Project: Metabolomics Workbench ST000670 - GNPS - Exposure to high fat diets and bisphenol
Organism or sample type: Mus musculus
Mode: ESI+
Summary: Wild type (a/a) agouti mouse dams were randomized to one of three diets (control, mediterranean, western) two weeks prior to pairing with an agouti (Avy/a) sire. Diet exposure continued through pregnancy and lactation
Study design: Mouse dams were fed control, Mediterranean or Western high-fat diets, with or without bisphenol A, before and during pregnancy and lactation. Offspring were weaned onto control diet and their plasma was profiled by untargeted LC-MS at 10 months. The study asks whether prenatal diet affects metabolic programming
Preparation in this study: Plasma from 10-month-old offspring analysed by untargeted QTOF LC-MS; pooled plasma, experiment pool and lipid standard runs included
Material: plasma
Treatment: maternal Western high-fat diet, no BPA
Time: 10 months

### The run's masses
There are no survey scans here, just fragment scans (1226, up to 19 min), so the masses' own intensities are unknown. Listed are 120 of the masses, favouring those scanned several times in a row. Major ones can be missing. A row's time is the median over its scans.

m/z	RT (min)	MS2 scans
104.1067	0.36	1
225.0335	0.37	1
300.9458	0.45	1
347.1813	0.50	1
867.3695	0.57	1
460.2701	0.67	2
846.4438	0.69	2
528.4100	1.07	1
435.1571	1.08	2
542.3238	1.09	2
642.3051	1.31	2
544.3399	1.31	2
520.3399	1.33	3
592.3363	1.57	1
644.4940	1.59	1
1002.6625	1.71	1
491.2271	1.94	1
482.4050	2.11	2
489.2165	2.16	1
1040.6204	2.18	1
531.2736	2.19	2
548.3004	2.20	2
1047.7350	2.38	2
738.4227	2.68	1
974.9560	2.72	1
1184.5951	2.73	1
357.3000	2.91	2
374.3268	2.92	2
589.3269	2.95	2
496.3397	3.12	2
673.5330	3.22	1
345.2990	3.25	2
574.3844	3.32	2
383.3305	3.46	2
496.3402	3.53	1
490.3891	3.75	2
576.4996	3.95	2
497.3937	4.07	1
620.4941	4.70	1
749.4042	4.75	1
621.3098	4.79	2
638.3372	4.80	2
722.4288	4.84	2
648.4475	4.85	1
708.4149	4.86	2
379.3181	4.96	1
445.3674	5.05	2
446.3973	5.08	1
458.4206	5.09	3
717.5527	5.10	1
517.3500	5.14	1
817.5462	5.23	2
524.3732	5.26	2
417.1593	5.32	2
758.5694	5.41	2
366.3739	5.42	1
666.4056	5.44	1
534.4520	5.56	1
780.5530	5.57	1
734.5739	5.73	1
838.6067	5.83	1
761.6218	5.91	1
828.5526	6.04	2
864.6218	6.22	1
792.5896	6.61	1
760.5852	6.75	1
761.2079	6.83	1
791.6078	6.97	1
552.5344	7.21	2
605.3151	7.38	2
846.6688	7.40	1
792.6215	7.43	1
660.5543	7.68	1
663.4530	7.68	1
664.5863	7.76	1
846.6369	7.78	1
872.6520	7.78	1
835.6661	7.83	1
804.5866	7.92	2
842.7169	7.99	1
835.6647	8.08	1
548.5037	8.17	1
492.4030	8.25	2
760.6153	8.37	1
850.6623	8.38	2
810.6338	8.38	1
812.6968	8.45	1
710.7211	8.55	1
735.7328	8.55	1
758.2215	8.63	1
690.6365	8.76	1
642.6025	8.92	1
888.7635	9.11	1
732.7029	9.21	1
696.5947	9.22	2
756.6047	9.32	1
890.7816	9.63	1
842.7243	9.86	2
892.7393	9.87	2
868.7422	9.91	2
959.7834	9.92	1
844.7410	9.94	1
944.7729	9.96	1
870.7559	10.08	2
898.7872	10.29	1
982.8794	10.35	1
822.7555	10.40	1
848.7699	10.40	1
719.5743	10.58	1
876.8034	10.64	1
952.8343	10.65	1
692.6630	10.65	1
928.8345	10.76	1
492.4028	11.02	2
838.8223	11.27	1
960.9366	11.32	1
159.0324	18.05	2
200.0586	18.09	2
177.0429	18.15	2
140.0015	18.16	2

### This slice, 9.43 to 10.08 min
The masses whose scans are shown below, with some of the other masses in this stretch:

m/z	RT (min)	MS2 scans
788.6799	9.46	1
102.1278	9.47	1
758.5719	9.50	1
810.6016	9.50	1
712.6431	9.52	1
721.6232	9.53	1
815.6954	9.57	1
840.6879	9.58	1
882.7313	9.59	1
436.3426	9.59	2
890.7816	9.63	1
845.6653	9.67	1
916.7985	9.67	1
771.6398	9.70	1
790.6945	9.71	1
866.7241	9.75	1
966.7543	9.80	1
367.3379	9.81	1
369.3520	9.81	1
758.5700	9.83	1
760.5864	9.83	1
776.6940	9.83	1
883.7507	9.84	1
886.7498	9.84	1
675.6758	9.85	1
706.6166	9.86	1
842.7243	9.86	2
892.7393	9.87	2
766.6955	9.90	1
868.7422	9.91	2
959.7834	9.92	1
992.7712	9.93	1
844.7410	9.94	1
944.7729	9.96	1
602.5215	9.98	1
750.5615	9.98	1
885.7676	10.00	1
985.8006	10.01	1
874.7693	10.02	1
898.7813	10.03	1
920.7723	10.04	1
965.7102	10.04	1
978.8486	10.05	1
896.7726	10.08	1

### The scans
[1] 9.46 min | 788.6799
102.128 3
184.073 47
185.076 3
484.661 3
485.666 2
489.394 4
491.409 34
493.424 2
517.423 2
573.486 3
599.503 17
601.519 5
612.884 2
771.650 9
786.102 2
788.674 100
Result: triacylglycerol; TG 46:4; C49H86O6; [M+NH4]+.
Assigned peaks:
- m/z 788.674 precursor
- m/z 771.650 C49H87O6+ loss of NH3
- m/z 601.519 C39H69O4+ loss of C10H21NO2
- m/z 599.503 C39H67O4+ loss of C10H23NO2
- m/z 573.486 C37H65O4+
- m/z 493.424 C31H57O4+
- m/z 491.409 C31H55O4+
- m/z 489.394 C31H53O4+
- m/z 102.128 C6H16N+

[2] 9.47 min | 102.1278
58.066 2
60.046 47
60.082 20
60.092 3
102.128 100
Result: Best ion formula, uncertain: C6H16N+.

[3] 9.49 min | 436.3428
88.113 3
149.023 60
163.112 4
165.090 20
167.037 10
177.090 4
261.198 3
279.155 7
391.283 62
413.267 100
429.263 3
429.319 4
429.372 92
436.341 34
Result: The ion is C26H46NO4+. This scan alone may not settle the call. Some main peaks are unassigned, so the spectrum may be mixed.

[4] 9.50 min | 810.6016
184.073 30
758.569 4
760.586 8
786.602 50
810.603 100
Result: The ion is C46H85NO8P+.

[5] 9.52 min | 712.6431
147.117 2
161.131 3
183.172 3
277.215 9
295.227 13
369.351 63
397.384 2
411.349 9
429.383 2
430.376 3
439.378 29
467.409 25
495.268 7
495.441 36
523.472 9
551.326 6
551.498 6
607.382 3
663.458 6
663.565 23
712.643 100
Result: [M+NH4]+ of TG 40:0, C43H82O6 (rule-based lipid annotation).
Assigned peaks:
- m/z 712.643 precursor
- m/z 523.472 C33H63O4+ loss of C10H23NO2
- m/z 495.441 C31H59O4+
- m/z 467.409 C29H55O4+
- m/z 439.378 C27H51O4+
- m/z 411.349 C25H47O4+
- m/z 369.351 C27H45+
- m/z 295.227 C18H31O3+
- m/z 277.215 C18H29O2+

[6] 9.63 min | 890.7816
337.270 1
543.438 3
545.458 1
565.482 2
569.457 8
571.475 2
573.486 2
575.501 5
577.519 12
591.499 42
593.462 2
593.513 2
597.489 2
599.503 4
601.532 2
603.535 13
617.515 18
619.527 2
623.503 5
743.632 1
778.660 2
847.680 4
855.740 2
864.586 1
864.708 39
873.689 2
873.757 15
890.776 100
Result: Likely formula C55H100O7 ([M+NH4]+, ion C55H104NO7+). (p = 0.97).
Assigned peaks:
- m/z 890.776 precursor
- m/z 873.757 C55H101O7+ loss of NH3
- m/z 778.660 C47H88NO7+ loss of C8H16
- m/z 619.527 C39H71O5+
- m/z 617.515 C39H69O5+
- m/z 603.535 C39H71O4+
- m/z 593.513 C37H69O5+
- m/z 591.499 C37H67O5+
- m/z 577.519 C37H69O4+
- m/z 575.501 C37H67O4+
- m/z 573.486 C37H65O4+
- m/z 565.482 C35H65O5+

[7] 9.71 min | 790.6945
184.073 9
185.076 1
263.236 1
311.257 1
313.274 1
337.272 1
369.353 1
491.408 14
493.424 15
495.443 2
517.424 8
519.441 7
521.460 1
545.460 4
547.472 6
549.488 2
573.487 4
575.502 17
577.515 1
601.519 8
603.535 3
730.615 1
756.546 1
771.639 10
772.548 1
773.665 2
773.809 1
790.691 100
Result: Lipid: TG 46:3 (C49H88O6, [M+NH4]+).
Assigned peaks:
- m/z 790.691 precursor
- m/z 773.665 C49H89O6+ loss of NH3
- m/z 603.535 C39H71O4+ loss of C10H21NO2
- m/z 601.519 C39H69O4+ loss of C10H23NO2
- m/z 575.502 C37H67O4+
- m/z 573.487 C37H65O4+
- m/z 549.488 C35H65O4+
- m/z 547.472 C35H63O4+
- m/z 545.460 C35H61O4+
- m/z 521.460 C33H61O4+
- m/z 519.441 C33H59O4+
- m/z 517.424 C33H57O4+
- m/z 495.443 C31H59O4+
- m/z 493.424 C31H57O4+
- m/z 491.408 C31H55O4+
- m/z 369.353 C27H45+
- m/z 313.274 C19H37O3+
- m/z 263.236 C18H31O+

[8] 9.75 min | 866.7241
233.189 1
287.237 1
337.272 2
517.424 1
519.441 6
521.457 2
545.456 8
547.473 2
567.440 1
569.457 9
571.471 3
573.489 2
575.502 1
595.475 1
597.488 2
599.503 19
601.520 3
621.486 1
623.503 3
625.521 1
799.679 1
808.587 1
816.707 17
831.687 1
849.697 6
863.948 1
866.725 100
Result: The ion is C55H96NO6+. (p = 0.98).
Assigned peaks:
- m/z 866.725 precursor
- m/z 849.697 C55H93O6+ loss of NH3
- m/z 816.707 C51H94NO6+ loss of C4H2
- m/z 799.679 C51H91O6+ loss of C4H5N
- m/z 625.521 C41H69O4+
- m/z 623.503 C41H67O4+
- m/z 621.486 C41H65O4+
- m/z 601.520 C39H69O4+
- m/z 599.503 C39H67O4+
- m/z 597.488 C39H65O4+
- m/z 595.475 C39H63O4+
- m/z 573.489 C37H65O4+
- m/z 571.471 C37H63O4+
- m/z 569.457 C37H61O4+
- m/z 567.440 C37H59O4+
- m/z 547.473 C35H63O4+
- m/z 545.456 C35H61O4+
- m/z 521.457 C33H61O4+
- m/z 519.441 C33H59O4+
- m/z 517.424 C33H57O4+
- m/z 337.272 C21H37O3+

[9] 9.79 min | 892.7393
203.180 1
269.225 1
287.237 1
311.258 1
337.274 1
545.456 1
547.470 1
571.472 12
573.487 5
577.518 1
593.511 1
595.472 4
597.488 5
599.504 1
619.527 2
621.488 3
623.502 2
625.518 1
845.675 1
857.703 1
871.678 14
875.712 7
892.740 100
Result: Level 3: TG 54:8 | C57H94O6 | [M+NH4]+.
Assigned peaks:
- m/z 892.740 precursor
- m/z 875.712 C57H95O6+ loss of NH3
- m/z 857.703 C57H93O5+ loss of H2O + NH3
- m/z 625.518 C41H69O4+
- m/z 623.502 C41H67O4+
- m/z 621.488 C41H65O4+
- m/z 619.527 C39H71O5+
- m/z 599.504 C39H67O4+
- m/z 597.488 C39H65O4+
- m/z 595.472 C39H63O4+
- m/z 593.511 C37H69O5+
- m/z 577.518 C37H69O4+
- m/z 573.487 C37H65O4+
- m/z 571.472 C37H63O4+
- m/z 547.470 C35H63O4+
- m/z 545.456 C35H61O4+
- m/z 337.274 C21H37O3+
- m/z 311.258 C19H35O3+
- m/z 287.237 C20H31O+
- m/z 269.225 C20H29+

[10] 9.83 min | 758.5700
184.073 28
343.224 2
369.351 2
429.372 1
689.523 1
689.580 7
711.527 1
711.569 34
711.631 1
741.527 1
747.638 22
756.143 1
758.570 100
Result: [M+H]+ of PC 34:2, C42H80NO8P (rule-based lipid annotation). Only the total of carbons and double bonds is known.
Assigned peaks:
- m/z 758.570 precursor
- m/z 369.351 C27H45+
- m/z 343.224 C15H36O6P+
- m/z 184.073 C5H15NO4P+

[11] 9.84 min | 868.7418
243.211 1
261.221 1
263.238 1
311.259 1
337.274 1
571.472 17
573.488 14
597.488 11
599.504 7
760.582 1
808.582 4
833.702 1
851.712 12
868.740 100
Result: triacylglycerol; TG 52:6; C55H94O6; [M+NH4]+. Sum composition; the individual chains are not resolved.
Assigned peaks:
- m/z 868.740 precursor
- m/z 851.712 C55H95O6+ loss of NH3
- m/z 833.702 C55H93O5+ loss of H2O + NH3
- m/z 599.504 C39H67O4+
- m/z 597.488 C39H65O4+
- m/z 573.488 C37H65O4+
- m/z 571.472 C37H63O4+
- m/z 337.274 C21H37O3+
- m/z 261.221 C18H29O+

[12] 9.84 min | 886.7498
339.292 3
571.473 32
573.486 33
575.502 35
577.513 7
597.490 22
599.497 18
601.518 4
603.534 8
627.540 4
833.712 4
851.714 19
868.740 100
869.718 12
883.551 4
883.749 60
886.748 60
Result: The ion is C55H100NO7+. (p = 0.99). Likely class: Glycerolipids.
Assigned peaks:
- m/z 886.748 precursor
- m/z 869.718 C55H97O7+ loss of NH3
- m/z 868.740 C55H98NO6+ loss of H2O
- m/z 851.714 C55H95O6+ loss of H2O + NH3
- m/z 627.540 C41H71O4+
- m/z 603.534 C39H71O4+
- m/z 597.490 C39H65O4+
- m/z 575.502 C37H67O4+
- m/z 573.486 C37H65O4+
- m/z 571.473 C37H63O4+

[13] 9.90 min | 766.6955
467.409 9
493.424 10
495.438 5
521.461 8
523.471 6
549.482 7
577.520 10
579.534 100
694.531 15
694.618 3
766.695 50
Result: Likely formula C47H88O6 ([M+NH4]+, ion C47H92NO6+). (p = 0.90).
Assigned peaks:
- m/z 766.695 precursor
- m/z 579.534 C37H71O4+ loss of C10H21NO2
- m/z 577.520 C37H69O4+ loss of C10H23NO2
- m/z 523.471 C33H63O4+
- m/z 521.461 C33H61O4+
- m/z 495.438 C31H59O4+
- m/z 493.424 C31H57O4+
- m/z 467.409 C29H55O4+

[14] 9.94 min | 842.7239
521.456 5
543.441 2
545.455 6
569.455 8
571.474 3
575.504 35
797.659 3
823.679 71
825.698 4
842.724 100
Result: Level 3: TG 50:5 | C53H92O6 | [M+NH4]+.
Assigned peaks:
- m/z 842.724 precursor
- m/z 825.698 C53H93O6+ loss of NH3
- m/z 575.504 C37H67O4+
- m/z 571.474 C37H63O4+
- m/z 569.455 C37H61O4+
- m/z 545.455 C35H61O4+
- m/z 521.456 C33H61O4+

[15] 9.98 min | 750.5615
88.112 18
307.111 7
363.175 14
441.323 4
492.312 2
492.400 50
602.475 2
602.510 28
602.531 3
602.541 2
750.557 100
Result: By mass alone: 88.112 C5H14N+. Formula candidates: C40H81NO9P+, score 0.21.

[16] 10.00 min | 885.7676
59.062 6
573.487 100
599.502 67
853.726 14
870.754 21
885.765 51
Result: The ion is C55H101N2O6+. Another ion of the same compound would help confirm this. (p = 0.92)

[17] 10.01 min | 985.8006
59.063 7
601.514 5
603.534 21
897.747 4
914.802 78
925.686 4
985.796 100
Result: Best ion formula, uncertain: C63H105N2O6+. Another ion of the same compound would help confirm this. (p = 0.78).
Assigned peaks:
- m/z 985.796 precursor
- m/z 914.802 C61H104NO4+ loss of C2HNO2
- m/z 897.747 C59H97N2O4+ loss of C4H8O2

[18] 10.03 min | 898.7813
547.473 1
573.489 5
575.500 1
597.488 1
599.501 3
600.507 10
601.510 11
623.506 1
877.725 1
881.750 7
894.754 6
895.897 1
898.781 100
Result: Best ion formula, uncertain: C57H102NO6+. The selected precursor is its M+2 isotope peak. (p = 0.83)

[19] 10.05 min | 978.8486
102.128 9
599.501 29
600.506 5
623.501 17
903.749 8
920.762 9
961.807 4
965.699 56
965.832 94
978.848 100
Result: Best ion formula, uncertain: C63H112NO6+.

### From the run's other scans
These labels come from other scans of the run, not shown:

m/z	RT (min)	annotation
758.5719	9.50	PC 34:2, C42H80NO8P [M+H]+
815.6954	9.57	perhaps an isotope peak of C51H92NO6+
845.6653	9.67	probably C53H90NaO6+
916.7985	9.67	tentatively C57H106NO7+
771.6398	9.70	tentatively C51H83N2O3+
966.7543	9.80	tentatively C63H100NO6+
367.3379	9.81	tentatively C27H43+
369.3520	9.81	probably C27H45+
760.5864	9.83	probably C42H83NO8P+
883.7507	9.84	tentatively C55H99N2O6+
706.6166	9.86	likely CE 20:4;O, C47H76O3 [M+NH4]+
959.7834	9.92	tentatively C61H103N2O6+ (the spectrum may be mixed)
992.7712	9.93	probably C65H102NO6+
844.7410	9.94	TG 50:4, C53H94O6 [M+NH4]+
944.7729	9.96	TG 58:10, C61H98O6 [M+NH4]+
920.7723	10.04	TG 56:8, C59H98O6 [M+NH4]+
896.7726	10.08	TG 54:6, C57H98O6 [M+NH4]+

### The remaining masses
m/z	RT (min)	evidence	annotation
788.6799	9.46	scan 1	TG 46:4, C49H86O6 [M+NH4]+
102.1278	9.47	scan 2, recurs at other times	tentatively C6H16N+ (perhaps background, or a peak's tail)
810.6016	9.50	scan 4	probably C46H85NO8P+
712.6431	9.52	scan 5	TG 40:0, C43H82O6 [M+NH4]+
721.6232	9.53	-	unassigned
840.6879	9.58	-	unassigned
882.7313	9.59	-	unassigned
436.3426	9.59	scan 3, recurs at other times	probably C26H46NO4+ (the spectrum may be mixed) (perhaps background, or a peak's tail)
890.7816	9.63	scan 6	probably C55H100O7 [M+NH4]+
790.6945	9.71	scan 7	TG 46:3, C49H88O6 [M+NH4]+
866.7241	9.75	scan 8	C55H96NO6+
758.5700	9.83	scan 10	PC 34:2, C42H80NO8P [M+H]+
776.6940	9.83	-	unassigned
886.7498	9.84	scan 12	C55H100NO7+
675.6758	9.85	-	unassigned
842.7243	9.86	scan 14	TG 50:5, C53H92O6 [M+NH4]+
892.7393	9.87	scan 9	TG 54:8, C57H94O6 [M+NH4]+
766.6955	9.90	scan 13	probably C47H88O6 [M+NH4]+
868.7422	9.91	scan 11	TG 52:6, C55H94O6 [M+NH4]+
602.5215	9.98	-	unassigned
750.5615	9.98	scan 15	unassigned
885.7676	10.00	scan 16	probably C55H101N2O6+
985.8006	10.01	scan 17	tentatively C63H105N2O6+
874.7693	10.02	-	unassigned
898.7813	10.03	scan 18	perhaps an isotope peak of C57H102NO6+
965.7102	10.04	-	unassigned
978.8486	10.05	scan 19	tentatively C63H112NO6+